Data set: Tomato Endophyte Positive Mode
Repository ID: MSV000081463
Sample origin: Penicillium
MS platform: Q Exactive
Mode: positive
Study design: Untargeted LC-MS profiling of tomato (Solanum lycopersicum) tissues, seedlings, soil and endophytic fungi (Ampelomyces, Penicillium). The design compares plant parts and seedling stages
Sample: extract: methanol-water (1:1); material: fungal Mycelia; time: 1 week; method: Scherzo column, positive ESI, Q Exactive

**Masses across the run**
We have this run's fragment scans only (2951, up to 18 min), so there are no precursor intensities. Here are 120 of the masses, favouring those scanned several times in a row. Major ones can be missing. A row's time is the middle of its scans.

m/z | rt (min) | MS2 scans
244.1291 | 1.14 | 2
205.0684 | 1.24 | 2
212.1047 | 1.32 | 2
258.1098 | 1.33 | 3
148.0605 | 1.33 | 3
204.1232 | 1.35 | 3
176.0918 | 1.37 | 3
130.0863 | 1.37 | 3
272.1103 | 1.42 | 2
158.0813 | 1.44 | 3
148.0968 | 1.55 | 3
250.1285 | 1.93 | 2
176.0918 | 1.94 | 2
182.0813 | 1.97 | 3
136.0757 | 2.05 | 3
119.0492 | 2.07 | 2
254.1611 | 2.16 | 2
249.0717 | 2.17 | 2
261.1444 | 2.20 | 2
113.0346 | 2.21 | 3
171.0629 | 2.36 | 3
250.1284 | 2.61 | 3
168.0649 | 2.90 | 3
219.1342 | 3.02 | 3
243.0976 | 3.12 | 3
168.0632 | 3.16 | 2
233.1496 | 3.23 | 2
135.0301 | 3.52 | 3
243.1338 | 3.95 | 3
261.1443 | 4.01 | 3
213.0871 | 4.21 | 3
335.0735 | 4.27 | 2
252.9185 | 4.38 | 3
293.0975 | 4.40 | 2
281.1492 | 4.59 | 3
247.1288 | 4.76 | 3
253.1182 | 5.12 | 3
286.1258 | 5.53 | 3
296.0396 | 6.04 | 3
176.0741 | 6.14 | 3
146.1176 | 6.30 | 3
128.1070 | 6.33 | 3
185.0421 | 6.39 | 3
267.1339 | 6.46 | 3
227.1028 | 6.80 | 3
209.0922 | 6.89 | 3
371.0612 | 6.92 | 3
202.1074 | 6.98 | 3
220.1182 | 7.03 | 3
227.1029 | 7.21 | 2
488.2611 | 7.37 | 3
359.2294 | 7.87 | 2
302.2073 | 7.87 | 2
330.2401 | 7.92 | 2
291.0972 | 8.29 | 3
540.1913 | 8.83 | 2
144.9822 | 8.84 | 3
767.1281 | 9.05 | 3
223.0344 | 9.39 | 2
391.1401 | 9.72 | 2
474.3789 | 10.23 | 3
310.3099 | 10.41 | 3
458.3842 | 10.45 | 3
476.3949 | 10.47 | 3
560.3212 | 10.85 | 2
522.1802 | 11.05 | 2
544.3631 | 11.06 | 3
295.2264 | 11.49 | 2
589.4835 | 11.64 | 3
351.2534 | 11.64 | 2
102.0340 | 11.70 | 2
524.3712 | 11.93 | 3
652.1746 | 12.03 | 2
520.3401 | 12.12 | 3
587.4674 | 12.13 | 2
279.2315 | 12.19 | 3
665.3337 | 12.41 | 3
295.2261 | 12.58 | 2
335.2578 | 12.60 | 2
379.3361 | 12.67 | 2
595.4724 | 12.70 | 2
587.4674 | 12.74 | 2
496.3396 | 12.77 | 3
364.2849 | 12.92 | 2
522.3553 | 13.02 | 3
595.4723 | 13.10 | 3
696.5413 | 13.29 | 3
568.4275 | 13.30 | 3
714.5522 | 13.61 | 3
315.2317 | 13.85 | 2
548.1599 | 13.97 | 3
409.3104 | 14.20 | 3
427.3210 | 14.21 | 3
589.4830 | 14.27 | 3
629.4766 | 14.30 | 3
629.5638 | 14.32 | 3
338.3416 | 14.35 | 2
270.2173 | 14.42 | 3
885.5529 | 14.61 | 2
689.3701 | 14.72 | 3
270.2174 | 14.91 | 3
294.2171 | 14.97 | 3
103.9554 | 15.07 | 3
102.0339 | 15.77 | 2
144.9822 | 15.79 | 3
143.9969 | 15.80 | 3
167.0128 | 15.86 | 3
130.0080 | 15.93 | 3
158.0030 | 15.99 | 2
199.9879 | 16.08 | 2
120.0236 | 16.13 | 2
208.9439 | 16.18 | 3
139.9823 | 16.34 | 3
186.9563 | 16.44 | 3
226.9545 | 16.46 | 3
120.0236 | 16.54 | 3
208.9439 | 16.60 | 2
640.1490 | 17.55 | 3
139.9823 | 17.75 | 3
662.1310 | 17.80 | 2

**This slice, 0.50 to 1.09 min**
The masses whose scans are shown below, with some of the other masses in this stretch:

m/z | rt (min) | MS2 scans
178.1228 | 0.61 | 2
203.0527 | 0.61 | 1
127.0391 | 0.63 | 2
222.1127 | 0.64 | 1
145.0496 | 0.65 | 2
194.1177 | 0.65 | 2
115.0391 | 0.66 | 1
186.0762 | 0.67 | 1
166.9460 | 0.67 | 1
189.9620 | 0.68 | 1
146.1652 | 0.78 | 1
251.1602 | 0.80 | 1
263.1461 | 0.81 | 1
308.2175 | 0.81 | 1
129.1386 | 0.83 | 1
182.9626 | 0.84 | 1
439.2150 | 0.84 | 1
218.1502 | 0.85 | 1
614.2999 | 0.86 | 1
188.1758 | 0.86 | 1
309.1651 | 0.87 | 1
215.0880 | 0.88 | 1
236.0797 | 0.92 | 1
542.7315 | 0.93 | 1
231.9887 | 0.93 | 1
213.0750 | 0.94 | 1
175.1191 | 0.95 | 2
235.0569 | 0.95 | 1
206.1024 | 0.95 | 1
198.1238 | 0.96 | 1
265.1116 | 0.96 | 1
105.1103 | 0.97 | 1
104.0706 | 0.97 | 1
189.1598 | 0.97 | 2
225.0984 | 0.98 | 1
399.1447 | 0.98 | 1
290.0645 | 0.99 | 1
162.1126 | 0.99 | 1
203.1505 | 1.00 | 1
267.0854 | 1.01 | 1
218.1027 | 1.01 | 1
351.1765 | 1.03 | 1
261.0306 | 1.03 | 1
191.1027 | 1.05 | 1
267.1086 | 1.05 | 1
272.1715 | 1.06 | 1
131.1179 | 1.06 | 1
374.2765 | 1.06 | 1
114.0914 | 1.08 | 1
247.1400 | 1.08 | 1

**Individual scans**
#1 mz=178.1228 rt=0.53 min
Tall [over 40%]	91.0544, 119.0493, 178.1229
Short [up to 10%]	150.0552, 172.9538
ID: The ion is C11H16NO+.
Assigned peaks: 91.0544: C7H7+; 119.0493: C8H7O+; 178.1229: C11H16NO+ (precursor)
Structure candidates for C11H16NO [M]+, most likely first: 12% [(E)-2-(4-hydroxyphenyl)ethenyl]-trimethylazanium, C[N+](C)(C)C=Cc1ccc(O)cc1; 10% trimethyl(phenacyl)azanium, C[N+](C)(C)CC(=O)c1ccccc1; 6% trimethyl-(4-methylbenzoyl)azanium, Cc1ccc(C(=O)[N+](C)(C)C)cc1; 5% (2-formylphenyl)methyl-trimethylazanium, C[N+](C)(C)Cc1ccccc1C=O; 67% other

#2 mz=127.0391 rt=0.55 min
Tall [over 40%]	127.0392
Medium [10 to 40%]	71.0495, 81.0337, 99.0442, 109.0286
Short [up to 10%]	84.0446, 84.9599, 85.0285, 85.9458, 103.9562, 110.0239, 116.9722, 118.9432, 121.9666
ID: Level 3: related to the [M+H]+ ion of patulin, O=C1C=C2C(=CCOC2O)O1, with -CO (-27.9949 Da). That gives C6H6O3 ([M+H]+). Treat the relationship as a lead only.
Assigned peaks: 71.0495: C4H7O+; 81.0337: C5H5O+; 85.0285: C4H5O2+; 99.0442: C5H7O2+; 109.0286: C6H5O2+; 127.0392: C6H7O3+ (precursor)

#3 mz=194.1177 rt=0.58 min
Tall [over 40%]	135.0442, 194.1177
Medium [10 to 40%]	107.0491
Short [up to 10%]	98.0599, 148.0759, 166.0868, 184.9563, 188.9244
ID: The ion is C11H16NO2+.
Assigned peaks: 107.0491: C7H7O+; 135.0442: C8H7O2+; 148.0759: C9H10NO+; 194.1177: C11H16NO2+ (precursor)

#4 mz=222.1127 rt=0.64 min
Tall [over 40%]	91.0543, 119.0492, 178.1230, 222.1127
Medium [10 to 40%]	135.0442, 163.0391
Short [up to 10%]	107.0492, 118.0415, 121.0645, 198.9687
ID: The ion is C12H16NO3+.
Assigned peaks: 91.0543: C7H7+; 107.0492: C7H7O+; 118.0415: C8H6O+•; 119.0492: C8H7O+; 121.0645: C8H9O+; 135.0442: C8H7O2+; 163.0391: C9H7O3+; 178.1230: C11H16NO+; 222.1127: C12H16NO3+ (precursor)

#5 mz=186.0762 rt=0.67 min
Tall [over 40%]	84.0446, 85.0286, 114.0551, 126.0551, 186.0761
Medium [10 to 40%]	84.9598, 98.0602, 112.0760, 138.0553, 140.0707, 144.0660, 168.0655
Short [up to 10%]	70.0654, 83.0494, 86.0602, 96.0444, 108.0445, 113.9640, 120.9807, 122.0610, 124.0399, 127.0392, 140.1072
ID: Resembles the [M+H]+ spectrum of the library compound (CC(=O)OCC(NC(C)C(=O)O)C(=O)O, m/z 220.0816); the precursor differs by -H2O2. So [M+H]+ of C8H11NO4. The formula is firmer than the structure.
Assigned peaks: 70.0654: C4H8N+; 84.0446: C4H6NO+; 86.0602: C4H8NO+; 98.0602: C5H8NO+; 108.0445: C6H6NO+; 114.0551: C5H8NO2+; 126.0551: C6H8NO2+; 140.0707: C7H10NO2+; 144.0660: C6H10NO3+; 168.0655: C8H10NO3+; 186.0761: C8H12NO4+ (precursor)

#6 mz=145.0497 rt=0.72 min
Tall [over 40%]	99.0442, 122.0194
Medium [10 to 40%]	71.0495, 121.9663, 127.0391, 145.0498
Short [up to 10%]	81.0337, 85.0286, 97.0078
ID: The ion is C6H9O4+.
Assigned peaks: 71.0495: C4H7O+; 81.0337: C5H5O+; 85.0286: C4H5O2+; 99.0442: C5H7O2+; 127.0391: C6H7O3+; 145.0498: C6H9O4+ (precursor)

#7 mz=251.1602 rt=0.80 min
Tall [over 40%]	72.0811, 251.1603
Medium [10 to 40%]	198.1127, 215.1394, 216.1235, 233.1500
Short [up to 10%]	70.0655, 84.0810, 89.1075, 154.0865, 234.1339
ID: C10H23N2O5+; most likely C10H22N2O5 as [M+H]+. No structure assigned.
Assigned peaks: 70.0655: C4H8N+; 72.0811: C4H10N+; 84.0810: C5H10N+; 89.1075: C4H13N2+; 154.0865: C8H12NO2+; 198.1127: C10H16NO3+; 215.1394: C10H19N2O3+; 216.1235: C10H18NO4+; 233.1500: C10H21N2O4+; 234.1339: C10H20NO5+; 251.1603: C10H23N2O5+ (precursor)
Structure candidates for C10H22N2O5 [M+H]+, most likely first: 5% NCCCCNCC(=O)C(O)C(O)C(O)CO (in silico); 4% NCCCCNC1C(O)OC(CO)C(O)C1O (in silico); 4% NCCCCNCC1(O)OC(CO)C(O)C1O (in silico); 3% NCCCCNC(C=O)C(O)C(O)C(O)CO (in silico); 84% other

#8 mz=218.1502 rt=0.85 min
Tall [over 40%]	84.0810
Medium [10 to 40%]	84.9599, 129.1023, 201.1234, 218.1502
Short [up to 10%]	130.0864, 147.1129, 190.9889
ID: The ion is C9H20N3O3+. Class: Carboxylic acids and derivatives.
Assigned peaks: 84.0810: C5H10N+; 129.1023: C6H13N2O+; 130.0864: C6H12NO2+; 147.1129: C6H15N2O2+; 201.1234: C9H17N2O3+; 218.1502: C9H20N3O3+ (precursor)

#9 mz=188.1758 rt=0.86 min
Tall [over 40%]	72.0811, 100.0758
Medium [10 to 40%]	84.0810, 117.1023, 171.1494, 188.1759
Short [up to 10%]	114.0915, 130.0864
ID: Neutral formula C9H21N3O ([M+H]+); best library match N1-Acetylspermidine, SMILES CC(=O)NCCCNCCCCN. (Organic acids and derivatives > Carboximidic acids and derivatives).
Assigned peaks: 72.0811: C4H10N+; 84.0810: C5H10N+; 100.0758: C5H10NO+; 114.0915: C6H12NO+; 117.1023: C5H13N2O+; 171.1494: C9H19N2O+; 188.1759: C9H22N3O+ (precursor)

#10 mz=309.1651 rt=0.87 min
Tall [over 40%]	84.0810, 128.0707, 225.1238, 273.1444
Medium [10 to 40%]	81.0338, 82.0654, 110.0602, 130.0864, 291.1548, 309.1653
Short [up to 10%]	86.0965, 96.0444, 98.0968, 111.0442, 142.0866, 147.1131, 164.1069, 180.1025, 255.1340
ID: Level 2: fructosyl-lysine | C12H24N2O7 | [M+H]+ | NC(CCCCNCC(=O)C(O)C(O)C(O)CO)C(=O)O. Belongs to Organic acids and derivatives > Carboxylic acids and derivatives.
Assigned peaks: 81.0338: C5H5O+; 82.0654: C5H8N+; 84.0810: C5H10N+; 86.0965: C5H12N+; 96.0444: C5H6NO+; 98.0968: C6H12N+; 110.0602: C6H8NO+; 111.0442: C6H7O2+; 128.0707: C6H10NO2+; 130.0864: C6H12NO2+; 147.1131: C6H15N2O2+; 164.1069: C10H14NO+; 180.1025: C10H14NO2+; 225.1238: C11H17N2O3+; 255.1340: C12H19N2O4+; 273.1444: C12H21N2O5+; 291.1548: C12H23N2O6+; 309.1653: C12H25N2O7+ (precursor)

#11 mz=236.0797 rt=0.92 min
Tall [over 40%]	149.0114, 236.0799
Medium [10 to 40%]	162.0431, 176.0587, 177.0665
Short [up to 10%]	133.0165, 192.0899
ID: The ion is C9H15KN3O2+. This ion alone may not settle the call.
Assigned peaks: 133.0165: C5H6KN2+; 149.0114: C5H6KN2O+; 162.0431: C6H9KN3+; 176.0587: C7H11KN3+; 192.0899: C8H15KN3+; 236.0799: C9H15KN3O2+ (precursor)

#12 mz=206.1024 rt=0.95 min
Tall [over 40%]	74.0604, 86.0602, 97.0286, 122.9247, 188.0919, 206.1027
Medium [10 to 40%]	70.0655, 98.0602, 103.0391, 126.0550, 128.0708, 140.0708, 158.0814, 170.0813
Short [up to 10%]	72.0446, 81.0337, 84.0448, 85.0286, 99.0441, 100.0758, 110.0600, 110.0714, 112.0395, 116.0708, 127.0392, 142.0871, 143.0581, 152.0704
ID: The ion is C8H16NO5+.
Assigned peaks: 70.0655: C4H8N+; 72.0446: C3H6NO+; 74.0604: C3H8NO+; 81.0337: C5H5O+; 84.0448: C4H6NO+; 85.0286: C4H5O2+; 86.0602: C4H8NO+; 97.0286: C5H5O2+; 98.0602: C5H8NO+; 99.0441: C5H7O2+; 100.0758: C5H10NO+; 103.0391: C4H7O3+; 116.0708: C5H10NO2+; 126.0550: C6H8NO2+; 127.0392: C6H7O3+; 128.0708: C6H10NO2+; 140.0708: C7H10NO2+; 142.0871: C7H12NO2+; 152.0704: C8H10NO2+; 158.0814: C7H12NO3+; 170.0813: C8H12NO3+; 188.0919: C8H14NO4+; 206.1027: C8H16NO5+ (precursor)

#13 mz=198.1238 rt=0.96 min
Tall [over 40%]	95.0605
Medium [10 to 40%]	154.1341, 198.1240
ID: The ion is C9H16N3O2+.
Assigned peaks: 95.0605: C5H7N2+; 154.1341: C8H16N3+; 198.1240: C9H16N3O2+ (precursor)
Structure candidates for C9H15N3O2 [M+H]+, most likely first: 33% Hercynine, C[N+](C)(C)C(Cc1cnc[nH]1)C(=O)[O-]; 67% other

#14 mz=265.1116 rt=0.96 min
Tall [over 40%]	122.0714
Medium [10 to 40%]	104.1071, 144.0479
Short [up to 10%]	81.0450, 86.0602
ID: The ion is C12H17N4OS+. Class: Diazines.
Assigned peaks: 81.0450: C4H5N2+; 122.0714: C6H8N3+; 144.0479: C6H10NOS+

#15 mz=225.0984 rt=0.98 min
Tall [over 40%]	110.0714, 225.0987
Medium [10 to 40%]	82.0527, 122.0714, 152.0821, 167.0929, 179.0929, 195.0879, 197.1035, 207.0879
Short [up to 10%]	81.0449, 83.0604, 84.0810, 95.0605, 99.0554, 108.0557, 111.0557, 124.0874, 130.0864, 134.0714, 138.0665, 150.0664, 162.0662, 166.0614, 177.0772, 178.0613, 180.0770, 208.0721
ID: The ion is C9H13N4O3+. Class: Carboxylic acids and derivatives.
Assigned peaks: 81.0449: C4H5N2+; 83.0604: C4H7N2+; 84.0810: C5H10N+; 95.0605: C5H7N2+; 99.0554: C4H7N2O+; 108.0557: C5H6N3+; 110.0714: C5H8N3+; 111.0557: C5H7N2O+; 122.0714: C6H8N3+; 134.0714: C7H8N3+; 138.0665: C6H8N3O+; 150.0664: C7H8N3O+; 152.0821: C7H10N3O+; 162.0662: C8H8N3O+; 166.0614: C7H8N3O2+; 167.0929: C7H11N4O+; 178.0613: C8H8N3O2+; 179.0929: C8H11N4O+; 180.0770: C8H10N3O2+; 195.0879: C8H11N4O2+; 197.1035: C8H13N4O2+; 207.0879: C9H11N4O2+; 208.0721: C9H10N3O3+; 225.0987: C9H13N4O3+ (precursor)

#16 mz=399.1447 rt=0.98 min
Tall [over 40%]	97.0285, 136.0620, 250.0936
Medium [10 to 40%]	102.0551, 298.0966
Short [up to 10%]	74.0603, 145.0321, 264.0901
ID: [M+H]+, C15H22N6O5S, C[S+](CCC(N)C(=O)[O-])CC1OC(n2cnc3c(N)ncnc32)C(O)C1O, S-adenosyl-L-methionine [level 2]. (Nucleosides, nucleotides, and analogues > 5-deoxyribonucleosides).
Assigned peaks: 97.0285: C5H5O2+; 102.0551: C4H8NO2+; 136.0620: C5H6N5+ protonated adenine; 250.0936: C10H12N5O3+; 298.0966: C11H16N5O3S+

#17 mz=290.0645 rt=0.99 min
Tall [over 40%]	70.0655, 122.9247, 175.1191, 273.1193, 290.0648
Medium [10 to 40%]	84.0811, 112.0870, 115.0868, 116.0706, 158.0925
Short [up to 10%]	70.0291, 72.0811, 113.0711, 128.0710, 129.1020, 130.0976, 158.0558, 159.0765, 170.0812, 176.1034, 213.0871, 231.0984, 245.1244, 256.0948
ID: Low-mass fragments fit 158.0925 C6H12N3O2+, 130.0976 C5H12N3O+, 129.1020 C6H13N2O+, 116.0706 C5H10NO2+, 115.0868 C5H11N2O+, 112.0870 C5H10N3+, 84.0811 C5H10N+, 72.0811 C4H10N+, 70.0655 C4H8N+, 70.0291 C3H4NO+. Often a marker: 84.0811 (lysine or pipecolate immonium), 70.0655 (proline immonium); isomers are possible.

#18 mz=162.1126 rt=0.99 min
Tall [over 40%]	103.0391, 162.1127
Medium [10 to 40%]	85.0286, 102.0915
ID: The ion is C7H16NO3+. Class: Organonitrogen compounds.
Assigned peaks: 85.0286: C4H5O2+; 102.0915: C5H12NO+; 103.0391: C4H7O3+; 162.1127: C7H16NO3+ (precursor)

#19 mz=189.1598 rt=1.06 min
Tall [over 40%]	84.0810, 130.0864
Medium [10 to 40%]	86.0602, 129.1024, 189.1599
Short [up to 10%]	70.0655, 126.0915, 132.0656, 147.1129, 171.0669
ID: The ion is C9H21N2O2+. Class: Carboxylic acids and derivatives.
Assigned peaks: 70.0655: C4H8N+; 84.0810: C5H10N+; 86.0602: C4H8NO+; 129.1024: C6H13N2O+; 130.0864: C6H12NO2+; 189.1599: C9H21N2O2+ (precursor)

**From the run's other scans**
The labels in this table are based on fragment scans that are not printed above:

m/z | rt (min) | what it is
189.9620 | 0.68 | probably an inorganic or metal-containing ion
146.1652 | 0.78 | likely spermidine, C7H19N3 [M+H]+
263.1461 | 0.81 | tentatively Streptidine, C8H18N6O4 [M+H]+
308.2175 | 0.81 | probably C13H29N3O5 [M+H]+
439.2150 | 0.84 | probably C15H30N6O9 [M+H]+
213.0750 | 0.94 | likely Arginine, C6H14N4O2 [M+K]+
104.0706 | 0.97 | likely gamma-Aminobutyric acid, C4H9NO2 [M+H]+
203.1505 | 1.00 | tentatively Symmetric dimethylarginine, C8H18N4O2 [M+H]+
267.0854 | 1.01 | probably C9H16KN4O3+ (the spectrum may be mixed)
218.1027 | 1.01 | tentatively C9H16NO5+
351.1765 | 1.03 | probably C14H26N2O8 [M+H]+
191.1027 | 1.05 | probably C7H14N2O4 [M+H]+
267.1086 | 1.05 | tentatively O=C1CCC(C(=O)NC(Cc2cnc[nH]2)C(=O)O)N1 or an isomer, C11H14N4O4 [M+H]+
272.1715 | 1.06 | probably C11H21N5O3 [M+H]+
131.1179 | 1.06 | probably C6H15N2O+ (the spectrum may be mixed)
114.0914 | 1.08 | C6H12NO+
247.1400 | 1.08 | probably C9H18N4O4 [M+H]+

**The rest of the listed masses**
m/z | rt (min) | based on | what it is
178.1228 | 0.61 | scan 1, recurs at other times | C11H16NO+ (perhaps background, or a peak's tail)
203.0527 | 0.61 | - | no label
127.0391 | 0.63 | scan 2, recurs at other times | probably C6H6O3 [M+H]+ (perhaps background, or a peak's tail)
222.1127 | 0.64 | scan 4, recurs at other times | C12H16NO3+ (perhaps background, or a peak's tail)
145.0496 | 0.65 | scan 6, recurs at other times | C6H9O4+ (perhaps background, or a peak's tail)
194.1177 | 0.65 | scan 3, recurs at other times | C11H16NO2+ (perhaps background, or a peak's tail)
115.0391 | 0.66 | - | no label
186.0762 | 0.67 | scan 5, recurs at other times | probably C8H11NO4 [M+H]+ (perhaps background, or a peak's tail)
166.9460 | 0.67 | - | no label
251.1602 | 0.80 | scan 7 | probably C10H22N2O5 [M+H]+
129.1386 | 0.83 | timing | probably [M+H-NH3]+ of the molecule that gives 146.1652 (likely spermidine)
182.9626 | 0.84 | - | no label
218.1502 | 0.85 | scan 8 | C9H20N3O3+
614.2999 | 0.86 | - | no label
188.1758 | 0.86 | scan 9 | putatively N1-Acetylspermidine, C9H21N3O [M+H]+
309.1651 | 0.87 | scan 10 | putatively fructosyl-lysine, C12H24N2O7 [M+H]+
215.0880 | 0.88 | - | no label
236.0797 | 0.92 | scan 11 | probably C9H15KN3O2+
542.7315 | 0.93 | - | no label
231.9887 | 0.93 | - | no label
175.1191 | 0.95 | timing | probably [M+H]+ of the molecule that gives 213.0750 (likely Arginine)
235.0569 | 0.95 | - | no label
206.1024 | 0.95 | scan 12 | C8H16NO5+
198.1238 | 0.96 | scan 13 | C9H16N3O2+
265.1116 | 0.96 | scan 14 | C12H17N4OS+
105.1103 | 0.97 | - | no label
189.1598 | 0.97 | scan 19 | C9H21N2O2+
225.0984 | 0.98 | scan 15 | C9H13N4O3+
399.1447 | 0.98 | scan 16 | putatively S-adenosyl-L-methionine, C15H22N6O5S [M+H]+
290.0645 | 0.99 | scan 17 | no label
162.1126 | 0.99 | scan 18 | C7H16NO3+
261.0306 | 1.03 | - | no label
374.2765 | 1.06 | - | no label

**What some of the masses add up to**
- At 0.78 min, 2 masses probably come from one molecule, likely spermidine (C7H19N3): 146.1652 [M+H]+ and 129.1386 [M+H-NH3]+.
- At 0.94 min, 2 masses probably come from one molecule, likely Arginine (C6H14N4O2): 213.0750 [M+K]+ and 175.1191 [M+H]+.